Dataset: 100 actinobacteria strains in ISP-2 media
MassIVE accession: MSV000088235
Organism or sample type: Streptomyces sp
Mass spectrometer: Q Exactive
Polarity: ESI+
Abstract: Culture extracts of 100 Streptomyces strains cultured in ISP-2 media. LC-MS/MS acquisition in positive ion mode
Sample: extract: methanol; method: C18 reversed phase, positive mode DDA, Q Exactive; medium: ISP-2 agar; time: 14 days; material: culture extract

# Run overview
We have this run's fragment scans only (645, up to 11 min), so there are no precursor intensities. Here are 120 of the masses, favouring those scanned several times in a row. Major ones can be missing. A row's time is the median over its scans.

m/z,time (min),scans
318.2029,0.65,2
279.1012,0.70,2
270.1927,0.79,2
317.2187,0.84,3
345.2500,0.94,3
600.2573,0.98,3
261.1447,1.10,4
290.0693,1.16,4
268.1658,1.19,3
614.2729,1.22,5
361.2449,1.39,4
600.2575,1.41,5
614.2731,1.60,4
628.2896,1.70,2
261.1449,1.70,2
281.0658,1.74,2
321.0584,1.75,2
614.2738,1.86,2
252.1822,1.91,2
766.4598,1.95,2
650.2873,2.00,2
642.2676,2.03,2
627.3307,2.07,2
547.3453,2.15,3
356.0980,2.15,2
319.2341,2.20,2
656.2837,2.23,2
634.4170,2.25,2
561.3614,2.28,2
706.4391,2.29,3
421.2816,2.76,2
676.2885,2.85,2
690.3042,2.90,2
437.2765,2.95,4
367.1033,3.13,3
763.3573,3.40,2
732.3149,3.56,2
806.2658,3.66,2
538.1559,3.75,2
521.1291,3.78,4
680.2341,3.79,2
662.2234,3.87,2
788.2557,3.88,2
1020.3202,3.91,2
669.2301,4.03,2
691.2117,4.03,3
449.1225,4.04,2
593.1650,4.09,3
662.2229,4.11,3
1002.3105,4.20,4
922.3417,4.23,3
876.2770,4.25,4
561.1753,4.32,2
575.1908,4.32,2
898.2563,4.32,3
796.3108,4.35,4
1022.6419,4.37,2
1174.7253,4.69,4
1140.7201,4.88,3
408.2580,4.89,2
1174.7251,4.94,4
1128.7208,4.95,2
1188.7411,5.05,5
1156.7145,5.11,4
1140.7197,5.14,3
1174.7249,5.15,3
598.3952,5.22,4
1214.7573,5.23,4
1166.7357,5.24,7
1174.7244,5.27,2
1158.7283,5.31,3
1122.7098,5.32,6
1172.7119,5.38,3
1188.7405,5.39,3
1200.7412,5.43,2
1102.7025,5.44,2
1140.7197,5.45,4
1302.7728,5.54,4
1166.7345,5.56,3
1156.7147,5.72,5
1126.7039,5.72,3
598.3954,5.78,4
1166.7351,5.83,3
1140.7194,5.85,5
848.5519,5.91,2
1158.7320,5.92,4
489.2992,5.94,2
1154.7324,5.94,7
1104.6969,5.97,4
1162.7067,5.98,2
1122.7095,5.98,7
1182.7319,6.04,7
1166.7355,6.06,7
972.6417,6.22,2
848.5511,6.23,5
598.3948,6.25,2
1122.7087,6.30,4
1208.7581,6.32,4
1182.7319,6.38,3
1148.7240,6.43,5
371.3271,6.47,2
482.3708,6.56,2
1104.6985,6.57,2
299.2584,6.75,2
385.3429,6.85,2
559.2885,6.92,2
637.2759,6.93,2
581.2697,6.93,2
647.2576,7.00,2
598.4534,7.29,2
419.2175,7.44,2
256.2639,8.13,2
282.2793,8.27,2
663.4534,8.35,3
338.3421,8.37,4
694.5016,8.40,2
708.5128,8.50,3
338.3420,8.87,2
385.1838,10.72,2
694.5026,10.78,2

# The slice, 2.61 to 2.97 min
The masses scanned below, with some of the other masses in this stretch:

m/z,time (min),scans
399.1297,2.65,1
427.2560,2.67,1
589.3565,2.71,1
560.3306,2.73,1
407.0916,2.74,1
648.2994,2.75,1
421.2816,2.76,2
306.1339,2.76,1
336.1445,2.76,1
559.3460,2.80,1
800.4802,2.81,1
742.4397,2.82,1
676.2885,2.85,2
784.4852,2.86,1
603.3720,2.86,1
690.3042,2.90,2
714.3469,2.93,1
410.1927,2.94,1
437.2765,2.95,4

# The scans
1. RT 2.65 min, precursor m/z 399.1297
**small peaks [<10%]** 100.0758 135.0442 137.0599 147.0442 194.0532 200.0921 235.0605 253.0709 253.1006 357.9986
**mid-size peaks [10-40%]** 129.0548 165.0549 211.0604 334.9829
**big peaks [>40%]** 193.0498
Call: Low-mass fragments fit 129.0548 C6H9O3+. Ranked ion formulas (unconfirmed): C19H19N4O6+, score 0.35.

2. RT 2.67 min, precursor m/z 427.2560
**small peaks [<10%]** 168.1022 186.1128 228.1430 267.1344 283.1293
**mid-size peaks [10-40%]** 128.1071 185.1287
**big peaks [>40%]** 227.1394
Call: Ion formula probably C20H35N4O6+. Estimated probability 0.69.
Assigned peaks:
  227.1394 C11H19N2O3+
  185.1287 C9H17N2O2+
  128.1071 C7H14NO+

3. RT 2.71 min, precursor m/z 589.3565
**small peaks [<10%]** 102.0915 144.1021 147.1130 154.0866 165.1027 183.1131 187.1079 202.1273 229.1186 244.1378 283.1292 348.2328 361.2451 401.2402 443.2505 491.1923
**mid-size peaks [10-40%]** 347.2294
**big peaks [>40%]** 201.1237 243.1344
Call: Tentatively CC(=O)N(O)CCCCCNC(=O)CCC(=O)N(O)CCCCCNC(=O)CCC(=O)N(O)CCCCCNC=O or a related isomer (C26H48N6O9, [M+H]+). Estimated probability 0.51. Class: Fatty Acyls.
Assigned peaks:
  443.2505 C20H35N4O7+
  401.2402 C18H33N4O6+
  347.2294 C15H31N4O5+
  201.1237 C9H17N2O3+
  187.1079 C8H15N2O3+
  183.1131 C9H15N2O2+
  165.1027 C9H13N2O+
  147.1130 C6H15N2O2+
  144.1021 C7H14NO2+
Ranked candidates for C26H48N6O9 [M+H]+:
  15% CC(=O)N(O)CCCCCNC(=O)CCC(=O)N(O)CCCCCNC(=O)CCC(=O)N(O)CCCCCNC=O
  4% CC(=O)NCCCCN(O)C(=O)CCC(=O)NCCCCCN(O)C(=O)CCC(=O)NCCCCCN(O)C(C)=O (in silico)
  3% CC(=O)N(O)CCCCCNC(=O)CCC(=O)N(O)CCCCCNC(=O)CCC(=O)NCCCCC(N)C(=O)O (in silico)
  78% not listed

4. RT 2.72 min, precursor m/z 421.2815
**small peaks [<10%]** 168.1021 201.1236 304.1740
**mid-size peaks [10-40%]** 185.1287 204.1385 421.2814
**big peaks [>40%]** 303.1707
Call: Ion C22H37N4O4+, likely [M+H]+ of C22H36N4O4; structure open. Estimated probability 0.97. Class: Benzene and substituted derivatives.
Assigned peaks:
  421.2814 precursor
  303.1707 C17H23N2O3+
  204.1385 C13H18NO+
  201.1236 C9H17N2O3+
  185.1287 C9H17N2O2+
Ranked candidates for C22H36N4O4 [M+H]+:
  20% NCCCCCN(O)C(=O)CCC(=O)NCCCCCNC(=O)Cc1ccccc1 (in silico)
  80% not listed

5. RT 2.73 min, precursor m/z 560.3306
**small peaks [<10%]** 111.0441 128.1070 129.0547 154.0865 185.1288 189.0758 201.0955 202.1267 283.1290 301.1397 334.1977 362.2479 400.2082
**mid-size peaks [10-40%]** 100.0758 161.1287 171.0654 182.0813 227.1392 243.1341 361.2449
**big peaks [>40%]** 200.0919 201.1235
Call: Ion C25H46N5O9+, likely [M+H]+ of C25H45N5O9; structure open. Estimated probability 0.96.
Assigned peaks:
  361.2449 C16H33N4O5+
  301.1397 C13H21N2O6+
  283.1290 C13H19N2O5+
  243.1341 C11H19N2O4+
  227.1392 C11H19N2O3+
  201.1235 C9H17N2O3+
  200.0919 C9H14NO4+
  189.0758 C8H13O5+
  182.0813 C9H12NO3+
  171.0654 C8H11O4+
  161.1287 C7H17N2O2+
  154.0865 C8H12NO2+
  100.0758 C5H10NO+
Ranked candidates for C25H45N5O9 [M+H]+:
  5% CC(=O)NCCCCCN(O)C(=O)CCC(=O)NCCCCCN(O)C(=O)CCC(=O)NC(C(=O)O)C(C)C (in silico)
  5% CC(=O)NCCCCCN(O)C(=O)CCC(=O)NCCCCCN(O)C(=O)CCC(=O)NCCCCC(=O)O (in silico)
  4% CC(=O)N(O)CCCCCNC(=O)CCC(=O)N(O)CCCCCNC(=O)CCC(=O)N(O)CCCCC=O (in silico)
  86% not listed

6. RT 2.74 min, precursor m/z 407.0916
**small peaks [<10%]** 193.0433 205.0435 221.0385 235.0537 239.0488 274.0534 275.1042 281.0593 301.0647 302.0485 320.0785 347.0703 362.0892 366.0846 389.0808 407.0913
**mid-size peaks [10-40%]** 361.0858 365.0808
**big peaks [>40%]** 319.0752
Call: Ion formula probably C18H19N2O7S+. Estimated probability 0.65.
Assigned peaks:
  407.0913 precursor
  365.0808 C16H17N2O6S+ (loss of C2H2O)
  361.0858 C17H17N2O5S+ (loss of CH2O2)
  347.0703 C16H15N2O5S+ (loss of C2H4O2)
  319.0752 C15H15N2O4S+ (loss of C3H4O3)
  302.0485 C15H12NO4S+
  301.0647 C15H13N2O3S+
  239.0488 C10H11N2O3S+
  193.0433 C9H9N2OS+

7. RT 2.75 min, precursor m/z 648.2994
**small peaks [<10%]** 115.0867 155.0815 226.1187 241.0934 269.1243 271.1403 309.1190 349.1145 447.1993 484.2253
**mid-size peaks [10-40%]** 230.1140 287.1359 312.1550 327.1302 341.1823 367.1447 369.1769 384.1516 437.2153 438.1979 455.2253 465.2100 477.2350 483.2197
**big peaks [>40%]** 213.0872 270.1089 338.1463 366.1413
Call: Ion C29H42N7O10+, likely [M+H]+ of C29H41N7O10; structure open. Estimated probability 0.90.
Assigned peaks:
  483.2197 C20H31N6O8+
  477.2350 C23H33N4O7+
  438.1979 C19H28N5O7+
  384.1516 C15H22N5O7+
  312.1550 C14H22N3O5+
  287.1359 C11H19N4O5+
  271.1403 C11H19N4O4+
  241.0934 C9H13N4O4+
  226.1187 C10H16N3O3+
  155.0815 C7H11N2O2+
  115.0867 C5H11N2O+

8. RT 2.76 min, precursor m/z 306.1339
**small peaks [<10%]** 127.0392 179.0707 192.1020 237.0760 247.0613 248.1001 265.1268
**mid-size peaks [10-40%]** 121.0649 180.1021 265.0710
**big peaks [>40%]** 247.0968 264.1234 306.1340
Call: Ion C16H20NO5+, likely [M+H]+ of C16H19NO5; structure open. Estimated probability 0.87.
Assigned peaks:
  306.1340 precursor
  264.1234 C14H18NO4+ (loss of C2H2O)
  247.0968 C14H15O4+ (loss of C2H5NO)
  237.0760 C12H13O5+ (loss of C4H7N)
  180.1021 C10H14NO2+
  121.0649 C8H9O+

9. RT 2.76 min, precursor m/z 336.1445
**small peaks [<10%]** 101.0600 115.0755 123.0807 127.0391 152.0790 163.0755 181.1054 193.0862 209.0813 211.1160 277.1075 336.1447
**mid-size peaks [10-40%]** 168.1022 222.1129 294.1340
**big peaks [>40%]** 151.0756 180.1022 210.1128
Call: The ion is C17H22NO6+. Estimated probability 0.94.
Assigned peaks:
  336.1447 precursor
  294.1340 C15H20NO5+ (loss of C2H2O)
  277.1075 C15H17O5+ (loss of C2H5NO)
  222.1129 C12H16NO3+
  210.1128 C11H16NO3+
  193.0862 C11H13O3+
  180.1022 C10H14NO2+
  168.1022 C9H14NO2+
  163.0755 C10H11O2+
  151.0756 C9H11O2+

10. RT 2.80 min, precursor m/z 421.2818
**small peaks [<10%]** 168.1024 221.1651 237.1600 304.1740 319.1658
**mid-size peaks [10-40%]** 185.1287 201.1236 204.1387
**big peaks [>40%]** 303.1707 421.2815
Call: Ion C22H37N4O4+, likely [M+H]+ of C22H36N4O4; structure open. Estimated probability 0.97. Class: Benzene and substituted derivatives.
Assigned peaks:
  421.2815 precursor
  319.1658 C17H23N2O4+
  303.1707 C17H23N2O3+
  237.1600 C13H21N2O2+
  204.1387 C13H18NO+
  201.1236 C9H17N2O3+
  185.1287 C9H17N2O2+
  168.1024 C9H14NO2+
Ranked candidates for C22H36N4O4 [M+H]+:
  20% NCCCCCN(O)C(=O)CCC(=O)NCCCCCNC(=O)Cc1ccccc1 (in silico)
  80% not listed

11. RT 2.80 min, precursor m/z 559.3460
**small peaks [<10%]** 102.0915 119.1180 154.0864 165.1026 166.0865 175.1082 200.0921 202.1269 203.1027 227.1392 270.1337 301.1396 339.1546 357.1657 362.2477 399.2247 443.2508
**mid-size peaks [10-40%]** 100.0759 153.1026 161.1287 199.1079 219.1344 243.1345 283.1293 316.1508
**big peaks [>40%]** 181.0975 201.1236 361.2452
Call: Tentatively CC(=O)N(O)CCCCCNC(=O)CCC(=O)N(O)CC=CCCNC(=O)CCC(=O)N(O)CCCCCN or a related isomer (C25H46N6O8, [M+H]+). Estimated probability 0.52.
Assigned peaks:
  443.2508 C20H35N4O7+
  361.2452 C16H33N4O5+
  357.1657 C16H25N2O7+
  339.1546 C16H23N2O6+
  316.1508 C13H22N3O6+
  227.1392 C11H19N2O3+
  203.1027 C8H15N2O4+
  201.1236 C9H17N2O3+
  199.1079 C9H15N2O3+
  181.0975 C9H13N2O2+
  175.1082 C7H15N2O3+
  166.0865 C9H12NO2+
  165.1026 C9H13N2O+
  161.1287 C7H17N2O2+
  154.0864 C8H12NO2+
  153.1026 C8H13N2O+
  100.0759 C5H10NO+

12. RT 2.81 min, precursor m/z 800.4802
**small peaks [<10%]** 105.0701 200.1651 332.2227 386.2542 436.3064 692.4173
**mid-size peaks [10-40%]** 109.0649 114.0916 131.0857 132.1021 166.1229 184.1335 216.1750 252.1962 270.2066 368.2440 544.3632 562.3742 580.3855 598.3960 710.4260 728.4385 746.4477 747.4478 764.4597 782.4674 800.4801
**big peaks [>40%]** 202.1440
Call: Ion C41H70NO14+, likely [M+H]+ of C41H69NO14; structure open. Estimated probability 0.97. Class: Fatty Acyls.
Assigned peaks:
  800.4801 precursor
  782.4674 C41H68NO13+ (loss of H2O)
  764.4597 C41H66NO12+ (loss of 2 H2O)
  746.4477 C41H64NO11+ (loss of 3 H2O)
  728.4385 C41H62NO10+
  710.4260 C41H60NO9+
  598.3960 C32H56NO9+
  580.3855 C32H54NO8+
  562.3742 C32H52NO7+
  544.3632 C32H50NO6+
  436.3064 C25H42NO5+
  386.2542 C20H36NO6+
  368.2440 C20H34NO5+
  332.2227 C20H30NO3+
  270.2066 C15H28NO3+
  252.1962 C15H26NO2+
  216.1750 C15H22N+
  202.1440 C10H20NO3+
  200.1651 C11H22NO2+
  184.1335 C10H18NO2+
  166.1229 C10H16NO+
  132.1021 C6H14NO2+
  131.0857 C10H11+
  114.0916 C6H12NO+
  109.0649 C7H9O+
  105.0701 C8H9+

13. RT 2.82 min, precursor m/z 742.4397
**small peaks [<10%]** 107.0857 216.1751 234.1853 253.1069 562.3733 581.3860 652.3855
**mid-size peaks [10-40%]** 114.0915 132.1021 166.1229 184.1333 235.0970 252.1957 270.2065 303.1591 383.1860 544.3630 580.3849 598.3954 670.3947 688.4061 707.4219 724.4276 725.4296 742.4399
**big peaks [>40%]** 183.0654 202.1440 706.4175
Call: Neutral losses: H2O to 724.4276, 2 H2O to 706.4175, 3 H2O to 688.4061, C6H10O5 to 580.3849. Low-mass fragments fit 166.1229 C10H16NO+, 132.1021 C6H14NO2+, 114.0915 C6H12NO+, 107.0857 C8H11+. Ranked ion formulas (unconfirmed): C38H64NO13+, score 0.45.

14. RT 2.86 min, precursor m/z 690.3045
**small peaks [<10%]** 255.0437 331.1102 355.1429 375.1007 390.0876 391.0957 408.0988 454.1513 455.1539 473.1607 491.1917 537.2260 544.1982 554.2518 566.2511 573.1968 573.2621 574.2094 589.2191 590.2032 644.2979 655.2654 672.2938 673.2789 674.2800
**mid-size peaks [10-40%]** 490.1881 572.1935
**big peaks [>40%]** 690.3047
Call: Neutral losses: NH3 to 673.2789, H2O to 672.2938. Ranked ion formulas (unconfirmed): C40H45NNaO8+, score 0.45; C37H44N3O10+, score 0.37.

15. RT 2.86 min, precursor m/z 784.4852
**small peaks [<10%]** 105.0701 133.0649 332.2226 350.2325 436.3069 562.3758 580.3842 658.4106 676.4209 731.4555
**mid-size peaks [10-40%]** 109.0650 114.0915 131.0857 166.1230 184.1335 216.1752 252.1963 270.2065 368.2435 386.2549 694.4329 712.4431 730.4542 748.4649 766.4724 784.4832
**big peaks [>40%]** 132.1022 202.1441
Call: Ion formula probably C41H70NO13+. Estimated probability 0.82.
Assigned peaks:
  784.4832 precursor
  766.4724 C41H68NO12+ (loss of H2O)
  748.4649 C41H66NO11+ (loss of 2 H2O)
  730.4542 C41H64NO10+ (loss of 3 H2O)
  712.4431 C41H62NO9+
  694.4329 C41H60NO8+
  580.3842 C32H54NO8+
  562.3758 C32H52NO7+
  436.3069 C25H42NO5+
  386.2549 C20H36NO6+
  368.2435 C20H34NO5+
  350.2325 C20H32NO4+
  332.2226 C20H30NO3+
  270.2065 C15H28NO3+
  252.1963 C15H26NO2+
  216.1752 C15H22N+
  202.1441 C10H20NO3+
  184.1335 C10H18NO2+
  166.1230 C10H16NO+
  133.0649 C9H9O+
  132.1022 C6H14NO2+
  131.0857 C10H11+
  114.0915 C6H12NO+
  109.0650 C7H9O+
  105.0701 C8H9+

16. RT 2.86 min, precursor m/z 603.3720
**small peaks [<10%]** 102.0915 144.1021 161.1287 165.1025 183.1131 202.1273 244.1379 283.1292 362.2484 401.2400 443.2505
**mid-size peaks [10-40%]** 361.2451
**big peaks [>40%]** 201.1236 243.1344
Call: [M+H]+ of C27H50N6O9; probably CC(=O)NCCCCCN(O)C(=O)CCC(=O)NCCCCCN(O)C(=O)CCC(=O)NCCCCCN(O)C(C)=O or a near isomer. Estimated probability 0.73. Class: Fatty Acyls.
Assigned peaks:
  443.2505 C20H35N4O7+
  401.2400 C18H33N4O6+
  361.2451 C16H33N4O5+
  201.1236 C9H17N2O3+
  165.1025 C9H13N2O+
  161.1287 C7H17N2O2+
Ranked candidates for C27H50N6O9 [M+H]+:
  19% CC(=O)NCCCCCN(O)C(=O)CCC(=O)NCCCCCN(O)C(=O)CCC(=O)NCCCCCN(O)C(C)=O
  81% not listed

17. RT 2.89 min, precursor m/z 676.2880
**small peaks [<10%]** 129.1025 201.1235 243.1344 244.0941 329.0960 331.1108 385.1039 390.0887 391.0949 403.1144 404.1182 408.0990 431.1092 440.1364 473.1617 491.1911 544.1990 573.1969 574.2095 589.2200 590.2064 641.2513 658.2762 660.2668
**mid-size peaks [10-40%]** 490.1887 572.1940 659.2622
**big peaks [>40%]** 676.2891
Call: Neutral losses: NH3 to 659.2622, H2O to 658.2762. Ranked ion formulas (unconfirmed): C34H39FN7O7+, score 0.56; C36H42N3O10+, score 0.33; C37H38N7O6+, score 0.11. The first would be C34H38FN7O7 as [M+H]+. Under C34H39FN7O7+: peaks explained: 659.2622 C34H36FN6O7+, 658.2762 C34H37FN7O6+, 641.2513 C34H34FN6O6+, 590.2064 C30H29FN5O7+, 589.2200 C30H30FN6O6+, 574.2095 C30H29FN5O6+, 572.1940 C30H27FN5O6+, 390.0887 C21H13FN3O4+, 201.1235 C9H17N2O3+, 129.1025 C6H13N2O+.

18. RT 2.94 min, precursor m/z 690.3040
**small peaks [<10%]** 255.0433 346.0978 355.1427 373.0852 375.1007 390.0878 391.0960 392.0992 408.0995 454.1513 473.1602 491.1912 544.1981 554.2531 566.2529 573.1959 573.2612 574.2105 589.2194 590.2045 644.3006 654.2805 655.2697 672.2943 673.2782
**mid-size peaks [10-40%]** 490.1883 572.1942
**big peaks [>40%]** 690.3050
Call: Neutral losses: NH3 to 673.2782, H2O to 672.2943, H2O + NH3 to 655.2697. Ranked ion formulas (unconfirmed): C40H45NNaO8+, score 0.26.

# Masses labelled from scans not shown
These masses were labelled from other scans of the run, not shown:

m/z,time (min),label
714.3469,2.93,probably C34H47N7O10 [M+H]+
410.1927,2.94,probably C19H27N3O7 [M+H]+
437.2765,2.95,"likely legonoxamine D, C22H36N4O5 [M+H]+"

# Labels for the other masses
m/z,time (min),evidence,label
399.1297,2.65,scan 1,no label
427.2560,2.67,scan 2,tentatively C20H35N4O6+
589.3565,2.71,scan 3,"tentatively CC(=O)N(O)CCCCCNC(=O)CCC(=O)N(O)CCCCCNC(=O)CCC(=O)N(O)CCCCCNC=O or an isomer, C26H48N6O9 [M+H]+"
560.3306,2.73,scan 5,probably C25H45N5O9 [M+H]+
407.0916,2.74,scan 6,tentatively C18H19N2O7S+
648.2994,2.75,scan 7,probably C29H41N7O10 [M+H]+
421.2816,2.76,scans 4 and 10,probably C22H36N4O4 [M+H]+
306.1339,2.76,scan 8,probably C16H19NO5 [M+H]+
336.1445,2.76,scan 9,C17H22NO6+
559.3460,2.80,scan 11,"tentatively CC(=O)N(O)CCCCCNC(=O)CCC(=O)N(O)CC=CCCNC(=O)CCC(=O)N(O)CCCCCN or an isomer, C25H46N6O8 [M+H]+"
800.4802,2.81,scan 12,probably C41H69NO14 [M+H]+
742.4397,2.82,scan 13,no label
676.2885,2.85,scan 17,no label
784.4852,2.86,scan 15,tentatively C41H70NO13+
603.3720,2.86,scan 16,"likely CC(=O)NCCCCCN(O)C(=O)CCC(=O)NCCCCCN(O)C(=O)CCC(=O)NCCCCCN(O)C(C)=O or an isomer, C27H50N6O9 [M+H]+"
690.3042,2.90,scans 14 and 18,no label